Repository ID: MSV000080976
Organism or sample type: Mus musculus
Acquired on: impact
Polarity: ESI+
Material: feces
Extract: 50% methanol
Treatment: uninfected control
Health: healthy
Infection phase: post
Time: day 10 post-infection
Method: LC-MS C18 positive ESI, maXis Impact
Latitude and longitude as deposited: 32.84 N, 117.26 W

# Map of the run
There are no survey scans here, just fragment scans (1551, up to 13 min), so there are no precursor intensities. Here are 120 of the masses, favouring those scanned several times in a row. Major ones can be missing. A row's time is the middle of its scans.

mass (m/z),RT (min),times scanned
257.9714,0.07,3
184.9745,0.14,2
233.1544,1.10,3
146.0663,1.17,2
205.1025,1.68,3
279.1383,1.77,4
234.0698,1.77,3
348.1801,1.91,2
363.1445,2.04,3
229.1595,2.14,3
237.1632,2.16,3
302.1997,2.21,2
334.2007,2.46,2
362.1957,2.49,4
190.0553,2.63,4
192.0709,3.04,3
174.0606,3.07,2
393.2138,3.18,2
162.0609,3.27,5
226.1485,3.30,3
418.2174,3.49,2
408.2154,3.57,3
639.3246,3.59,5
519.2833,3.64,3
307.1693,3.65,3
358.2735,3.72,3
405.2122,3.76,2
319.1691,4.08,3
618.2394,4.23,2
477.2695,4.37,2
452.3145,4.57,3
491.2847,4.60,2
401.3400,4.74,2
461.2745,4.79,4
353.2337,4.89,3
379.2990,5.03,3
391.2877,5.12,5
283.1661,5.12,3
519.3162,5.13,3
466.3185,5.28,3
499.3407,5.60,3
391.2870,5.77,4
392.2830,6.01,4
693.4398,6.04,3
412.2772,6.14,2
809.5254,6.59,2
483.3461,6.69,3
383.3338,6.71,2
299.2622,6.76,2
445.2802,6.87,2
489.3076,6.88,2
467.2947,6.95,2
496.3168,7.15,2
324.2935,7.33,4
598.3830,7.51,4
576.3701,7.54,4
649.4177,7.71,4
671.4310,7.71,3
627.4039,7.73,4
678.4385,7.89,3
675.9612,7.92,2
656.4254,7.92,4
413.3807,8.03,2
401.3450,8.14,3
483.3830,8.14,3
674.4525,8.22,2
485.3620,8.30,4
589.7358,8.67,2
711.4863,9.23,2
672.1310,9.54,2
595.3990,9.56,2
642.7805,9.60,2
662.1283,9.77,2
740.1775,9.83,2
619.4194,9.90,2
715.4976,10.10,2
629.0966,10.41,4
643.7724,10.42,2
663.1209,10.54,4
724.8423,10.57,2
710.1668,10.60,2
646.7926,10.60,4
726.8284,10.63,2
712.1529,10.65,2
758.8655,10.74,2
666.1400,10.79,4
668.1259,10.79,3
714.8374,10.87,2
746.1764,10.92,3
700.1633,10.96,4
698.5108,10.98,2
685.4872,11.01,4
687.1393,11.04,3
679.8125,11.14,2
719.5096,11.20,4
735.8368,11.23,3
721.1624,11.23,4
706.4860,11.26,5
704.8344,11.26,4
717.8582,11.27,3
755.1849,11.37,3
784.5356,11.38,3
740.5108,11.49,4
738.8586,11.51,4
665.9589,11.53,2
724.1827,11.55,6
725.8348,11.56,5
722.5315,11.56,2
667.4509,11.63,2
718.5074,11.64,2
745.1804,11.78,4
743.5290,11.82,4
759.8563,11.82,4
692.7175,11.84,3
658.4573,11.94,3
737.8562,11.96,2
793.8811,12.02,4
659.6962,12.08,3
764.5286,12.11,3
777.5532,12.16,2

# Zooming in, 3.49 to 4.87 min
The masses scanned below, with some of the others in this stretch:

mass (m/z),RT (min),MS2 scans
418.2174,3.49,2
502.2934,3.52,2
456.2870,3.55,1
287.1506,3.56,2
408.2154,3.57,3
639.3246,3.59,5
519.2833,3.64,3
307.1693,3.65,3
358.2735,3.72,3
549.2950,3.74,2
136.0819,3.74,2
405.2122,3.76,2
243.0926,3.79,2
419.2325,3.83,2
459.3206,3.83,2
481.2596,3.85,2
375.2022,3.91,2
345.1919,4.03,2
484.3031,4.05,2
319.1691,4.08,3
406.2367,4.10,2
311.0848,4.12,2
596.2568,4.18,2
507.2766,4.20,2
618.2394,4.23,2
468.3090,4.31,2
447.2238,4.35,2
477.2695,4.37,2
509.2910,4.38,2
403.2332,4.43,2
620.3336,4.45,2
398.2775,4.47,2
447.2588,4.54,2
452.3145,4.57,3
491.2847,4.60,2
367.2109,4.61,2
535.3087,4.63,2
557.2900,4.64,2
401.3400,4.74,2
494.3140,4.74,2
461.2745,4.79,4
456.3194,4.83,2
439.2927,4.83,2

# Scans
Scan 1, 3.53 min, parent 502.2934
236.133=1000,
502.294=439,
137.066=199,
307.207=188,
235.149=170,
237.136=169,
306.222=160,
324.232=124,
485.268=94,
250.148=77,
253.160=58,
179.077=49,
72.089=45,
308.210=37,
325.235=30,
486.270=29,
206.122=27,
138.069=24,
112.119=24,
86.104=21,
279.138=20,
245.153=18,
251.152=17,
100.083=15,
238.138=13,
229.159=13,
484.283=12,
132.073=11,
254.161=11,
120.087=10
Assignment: Peaks explained: 485.268 C27H37N2O6+, 307.207 C22H27O+, 253.160 C18H21O+, 235.149 C18H19+. Best ion formula, uncertain: C27H40N3O6+. Estimated probability 0.60.
Possible structures for C27H39N3O6 [M+H]+ (probability): 0.09 COc1cc(CCC(=O)NCCCN(CCCCN)C(=O)CCc2ccc(O)c(OC)c2)ccc1O (in silico) | 0.04 COc1cc(CCC(=O)NCCCCNCCCNC(=O)CCc2ccc(O)c(OC)c2)ccc1O (in silico) | 0.87 not listed

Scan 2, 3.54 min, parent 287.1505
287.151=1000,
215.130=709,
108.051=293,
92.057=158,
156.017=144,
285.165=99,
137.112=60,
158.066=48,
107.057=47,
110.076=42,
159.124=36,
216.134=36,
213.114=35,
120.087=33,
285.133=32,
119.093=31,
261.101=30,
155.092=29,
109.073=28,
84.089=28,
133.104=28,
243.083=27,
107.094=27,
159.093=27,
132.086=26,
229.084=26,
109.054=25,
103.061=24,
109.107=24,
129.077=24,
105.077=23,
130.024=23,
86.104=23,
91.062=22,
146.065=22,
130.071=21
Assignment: Likely formula C12H24O6 ([M+Na]+, ion C12H24NaO6+). A better scan would help confirm this. Estimated probability 0.81.
Possible structures for C12H24O6 [M+Na]+ (probability): 0.39 3-[2-[2-(2-propoxyethoxy)ethoxy]ethoxy]propanoic acid, CCCOCCOCCOCCOCCC(=O)O | 0.61 not listed

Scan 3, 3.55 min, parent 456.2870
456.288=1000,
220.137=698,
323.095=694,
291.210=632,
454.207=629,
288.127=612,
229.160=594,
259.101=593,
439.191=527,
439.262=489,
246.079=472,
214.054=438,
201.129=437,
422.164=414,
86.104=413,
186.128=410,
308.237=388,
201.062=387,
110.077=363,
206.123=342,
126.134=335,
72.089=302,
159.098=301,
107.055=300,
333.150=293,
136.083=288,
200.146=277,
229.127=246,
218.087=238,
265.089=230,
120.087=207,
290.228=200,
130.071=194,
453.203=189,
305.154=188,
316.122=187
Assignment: Neutral losses: NH3 to 439.262. Best ion formula, uncertain: C21H38N5O6+. A better scan would help confirm this.

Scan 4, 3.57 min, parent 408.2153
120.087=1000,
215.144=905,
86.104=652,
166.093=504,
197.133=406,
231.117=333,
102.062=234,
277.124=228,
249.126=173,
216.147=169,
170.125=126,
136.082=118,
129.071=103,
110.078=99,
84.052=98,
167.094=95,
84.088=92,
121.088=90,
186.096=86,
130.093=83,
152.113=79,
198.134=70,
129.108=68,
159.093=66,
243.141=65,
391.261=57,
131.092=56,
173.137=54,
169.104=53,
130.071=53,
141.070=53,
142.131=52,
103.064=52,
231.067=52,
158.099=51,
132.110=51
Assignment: Ion formula C20H30N3O6+; adduct and structure open. A better scan would help confirm this.

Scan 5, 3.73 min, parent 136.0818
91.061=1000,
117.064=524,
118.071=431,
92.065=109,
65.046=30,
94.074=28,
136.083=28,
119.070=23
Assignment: Neutral losses: H2O to 118.071, CH3NO to 91.061.

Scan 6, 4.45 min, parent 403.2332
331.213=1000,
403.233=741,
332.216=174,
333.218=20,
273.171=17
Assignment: Likely formula C18H36O8 ([M+Na]+, ion C18H36NaO8+). Estimated probability 0.85.

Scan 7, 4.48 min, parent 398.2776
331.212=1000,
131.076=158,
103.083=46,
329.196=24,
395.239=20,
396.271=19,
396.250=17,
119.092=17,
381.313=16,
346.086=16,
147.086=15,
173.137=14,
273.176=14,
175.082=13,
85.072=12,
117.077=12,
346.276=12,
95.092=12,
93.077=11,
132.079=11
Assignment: Appears at about the same time as scan 6, and the two masses fit one molecule, C18H36O8, as [M+Na]+ there and [M+NH4]+ here. The ion is then C18H40NO8+.

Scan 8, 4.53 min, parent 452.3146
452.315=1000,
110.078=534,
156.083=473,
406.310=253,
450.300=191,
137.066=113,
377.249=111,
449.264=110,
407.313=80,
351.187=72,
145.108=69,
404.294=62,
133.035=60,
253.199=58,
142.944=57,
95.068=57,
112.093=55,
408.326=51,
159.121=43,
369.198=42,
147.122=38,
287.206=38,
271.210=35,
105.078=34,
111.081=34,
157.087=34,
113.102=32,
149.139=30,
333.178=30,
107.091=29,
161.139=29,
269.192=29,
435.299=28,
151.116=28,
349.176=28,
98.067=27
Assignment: Neutral losses: CH2O2 to 406.310. Ion formula C24H42N3O5+; adduct and structure open. A better scan would help confirm this.

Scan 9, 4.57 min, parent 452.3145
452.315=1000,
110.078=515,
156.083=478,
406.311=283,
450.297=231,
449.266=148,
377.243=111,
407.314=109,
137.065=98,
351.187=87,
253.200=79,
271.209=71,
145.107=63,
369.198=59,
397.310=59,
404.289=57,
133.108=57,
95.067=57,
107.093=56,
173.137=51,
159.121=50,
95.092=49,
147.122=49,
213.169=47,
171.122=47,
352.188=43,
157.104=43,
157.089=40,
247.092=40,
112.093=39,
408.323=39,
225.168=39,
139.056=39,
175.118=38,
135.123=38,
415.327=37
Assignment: Neutral losses: CH2O2 to 406.311. Ion formula C24H42N3O5+; adduct and structure open. A better scan would help confirm this.

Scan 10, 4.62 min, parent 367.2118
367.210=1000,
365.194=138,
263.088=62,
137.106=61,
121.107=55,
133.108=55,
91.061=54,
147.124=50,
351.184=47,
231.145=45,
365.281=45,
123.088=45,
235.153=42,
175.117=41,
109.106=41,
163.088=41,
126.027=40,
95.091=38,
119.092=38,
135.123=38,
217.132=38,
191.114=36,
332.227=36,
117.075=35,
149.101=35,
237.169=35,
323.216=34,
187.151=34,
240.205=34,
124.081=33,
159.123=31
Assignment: Best ion formula, uncertain: C18H32NaO6+. This spectrum alone may not be enough to confirm it.

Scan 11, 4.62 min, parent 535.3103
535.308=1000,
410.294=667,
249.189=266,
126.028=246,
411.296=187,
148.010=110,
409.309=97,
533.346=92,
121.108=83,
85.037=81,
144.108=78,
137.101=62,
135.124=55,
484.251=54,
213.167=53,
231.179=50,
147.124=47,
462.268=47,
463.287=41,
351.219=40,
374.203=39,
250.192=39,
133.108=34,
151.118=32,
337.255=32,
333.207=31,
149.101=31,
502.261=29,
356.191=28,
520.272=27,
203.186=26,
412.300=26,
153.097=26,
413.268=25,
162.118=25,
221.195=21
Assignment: Fragment formulas: 249.189 C13H29O2S+, 231.179 C13H27OS+, 213.167 C13H25S+. Best ion formula, uncertain: C25H47N2O8S+. Estimated probability 0.64.
Possible structures for C25H46N2O8S [M+H]+ (probability): 0.22 C[N+](C)(C)CC(CC(=O)[O-])OC(=O)CCCCCCCC=CCCCCCC(=O)NCCS(=O)(=O)O (in silico) | 0.78 not listed

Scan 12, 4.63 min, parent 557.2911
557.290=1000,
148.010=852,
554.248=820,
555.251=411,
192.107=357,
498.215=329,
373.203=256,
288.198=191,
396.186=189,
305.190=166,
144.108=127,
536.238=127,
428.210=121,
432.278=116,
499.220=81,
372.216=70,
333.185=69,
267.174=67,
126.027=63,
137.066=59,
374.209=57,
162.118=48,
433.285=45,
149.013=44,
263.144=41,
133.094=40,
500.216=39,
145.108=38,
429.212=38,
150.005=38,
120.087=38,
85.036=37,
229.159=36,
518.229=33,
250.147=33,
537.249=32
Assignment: Neutral losses: C3H9N to 498.215. Best ion formula, uncertain: C25H46N2NaO8S+. Another ion of the same compound would help confirm this. Estimated probability 0.57.

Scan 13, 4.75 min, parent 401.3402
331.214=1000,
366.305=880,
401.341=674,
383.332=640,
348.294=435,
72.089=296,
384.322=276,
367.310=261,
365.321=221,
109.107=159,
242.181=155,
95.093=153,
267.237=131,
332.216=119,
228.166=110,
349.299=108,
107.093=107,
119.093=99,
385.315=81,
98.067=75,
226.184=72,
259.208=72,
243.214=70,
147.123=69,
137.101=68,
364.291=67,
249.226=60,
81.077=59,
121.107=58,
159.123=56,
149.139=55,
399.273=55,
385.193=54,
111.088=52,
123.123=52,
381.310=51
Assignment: Neutral losses: H2O to 383.332, H2O + NH3 to 366.305, 2 H2O to 365.321. Likely formula C22H44N2O4 ([M+H]+, ion C22H45N2O4+).

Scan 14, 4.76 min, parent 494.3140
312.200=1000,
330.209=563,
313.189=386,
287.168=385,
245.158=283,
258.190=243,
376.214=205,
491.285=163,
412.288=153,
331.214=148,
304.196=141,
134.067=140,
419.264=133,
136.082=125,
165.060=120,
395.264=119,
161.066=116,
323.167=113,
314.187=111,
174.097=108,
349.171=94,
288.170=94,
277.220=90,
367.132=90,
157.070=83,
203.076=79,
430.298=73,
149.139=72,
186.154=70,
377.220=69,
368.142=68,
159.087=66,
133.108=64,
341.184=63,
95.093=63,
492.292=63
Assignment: Best ion formula, uncertain: C27H44NO7+. This spectrum alone may not be enough to confirm it.

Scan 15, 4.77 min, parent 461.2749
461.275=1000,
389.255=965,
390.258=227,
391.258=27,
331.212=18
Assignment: Likely formula C21H42O9 ([M+Na]+, ion C21H42NaO9+). Estimated probability 0.78.
Possible structures for C21H42O9 [M+Na]+ (probability): 0.24 CC(O)COC(C)COC(C)COC(C)COC(C)COC(C)COCCC(=O)O | 0.11 CC(O)COC(C)COC(C)COC(C)COC(C)COC(C)COC(C)C(=O)O (in silico) | 0.65 not listed

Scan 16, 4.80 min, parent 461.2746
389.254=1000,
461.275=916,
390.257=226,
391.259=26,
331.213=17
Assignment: Likely formula C21H42O9 ([M+Na]+, ion C21H42NaO9+). Estimated probability 0.78.
Possible structures for C21H42O9 [M+Na]+ (probability): 0.24 CC(O)COC(C)COC(C)COC(C)COC(C)COC(C)COCCC(=O)O | 0.11 CC(O)COC(C)COC(C)COC(C)COC(C)COC(C)COC(C)C(=O)O (in silico) | 0.65 not listed

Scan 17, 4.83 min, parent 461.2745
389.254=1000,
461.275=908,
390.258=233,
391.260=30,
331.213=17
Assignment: Likely formula C21H42O9 ([M+Na]+, ion C21H42NaO9+). Estimated probability 0.78.
Possible structures for C21H42O9 [M+Na]+ (probability): 0.24 CC(O)COC(C)COC(C)COC(C)COC(C)COC(C)COCCC(=O)O | 0.11 CC(O)COC(C)COC(C)COC(C)COC(C)COC(C)COC(C)C(=O)O (in silico) | 0.65 not listed

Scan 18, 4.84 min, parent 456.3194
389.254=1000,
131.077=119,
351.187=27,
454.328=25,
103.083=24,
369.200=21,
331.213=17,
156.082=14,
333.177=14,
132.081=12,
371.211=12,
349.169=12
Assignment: Comes out with scan 15, and together they fit one molecule, C21H42O9, as [M+Na]+ there and [M+NH4]+ here. The ion is then C21H46NO9+.

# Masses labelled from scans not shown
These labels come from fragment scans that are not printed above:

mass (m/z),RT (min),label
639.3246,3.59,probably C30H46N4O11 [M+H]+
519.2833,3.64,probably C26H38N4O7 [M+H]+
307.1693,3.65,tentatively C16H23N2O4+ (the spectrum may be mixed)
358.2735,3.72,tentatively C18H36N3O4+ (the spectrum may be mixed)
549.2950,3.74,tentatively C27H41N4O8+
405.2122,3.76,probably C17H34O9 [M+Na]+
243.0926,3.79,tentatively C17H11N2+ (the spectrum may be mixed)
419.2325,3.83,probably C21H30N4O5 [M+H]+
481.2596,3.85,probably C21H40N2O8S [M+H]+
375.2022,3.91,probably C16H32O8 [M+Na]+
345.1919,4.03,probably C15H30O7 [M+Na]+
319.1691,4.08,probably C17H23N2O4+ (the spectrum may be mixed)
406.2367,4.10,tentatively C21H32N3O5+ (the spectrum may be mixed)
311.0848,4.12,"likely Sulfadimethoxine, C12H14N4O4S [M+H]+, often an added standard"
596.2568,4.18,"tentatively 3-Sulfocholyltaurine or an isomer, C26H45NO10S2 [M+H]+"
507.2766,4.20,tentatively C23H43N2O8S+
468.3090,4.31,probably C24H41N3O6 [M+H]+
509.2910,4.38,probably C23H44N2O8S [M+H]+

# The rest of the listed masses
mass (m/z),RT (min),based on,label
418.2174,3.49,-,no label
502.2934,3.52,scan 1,tentatively C27H40N3O6+
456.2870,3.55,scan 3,tentatively C21H38N5O6+
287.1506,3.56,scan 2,probably C12H24O6 [M+Na]+
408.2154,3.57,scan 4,probably C20H30N3O6+
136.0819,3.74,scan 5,no label
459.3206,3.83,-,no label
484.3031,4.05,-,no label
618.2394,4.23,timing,probably [M+Na]+ of the molecule that gives 596.2568 (tentatively 3-Sulfocholyltaurine or an isomer)
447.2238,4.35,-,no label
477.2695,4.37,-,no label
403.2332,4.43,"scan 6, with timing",probably [M+Na]+ of the molecule that gives 398.2775 (C18H36O8)
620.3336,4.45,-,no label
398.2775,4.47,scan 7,probably C18H36O8 [M+NH4]+
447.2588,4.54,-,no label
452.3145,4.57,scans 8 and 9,probably C24H42N3O5+
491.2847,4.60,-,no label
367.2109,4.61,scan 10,tentatively C18H32NaO6+
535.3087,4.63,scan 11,tentatively C25H47N2O8S+
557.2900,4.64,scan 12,tentatively C25H46N2NaO8S+
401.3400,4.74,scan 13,probably C22H44N2O4 [M+H]+
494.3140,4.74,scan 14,tentatively C27H44NO7+
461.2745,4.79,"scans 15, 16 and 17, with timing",probably [M+Na]+ of the molecule that gives 456.3194 (C21H42O9)
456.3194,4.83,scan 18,probably C21H42O9 [M+NH4]+
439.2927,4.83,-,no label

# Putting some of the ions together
- At 4.18 min, 2 masses probably come from one molecule, tentatively 3-Sulfocholyltaurine or an isomer (C26H45NO10S2): 596.2568 [M+H]+ and 618.2394 [M+Na]+.
- At 4.47 min, 2 masses probably come from one molecule, C18H36O8: 398.2775 [M+NH4]+ and 403.2332 [M+Na]+.
- At 4.83 min, 2 masses probably come from one molecule, C21H42O9: 456.3194 [M+NH4]+ and 461.2745 [M+Na]+.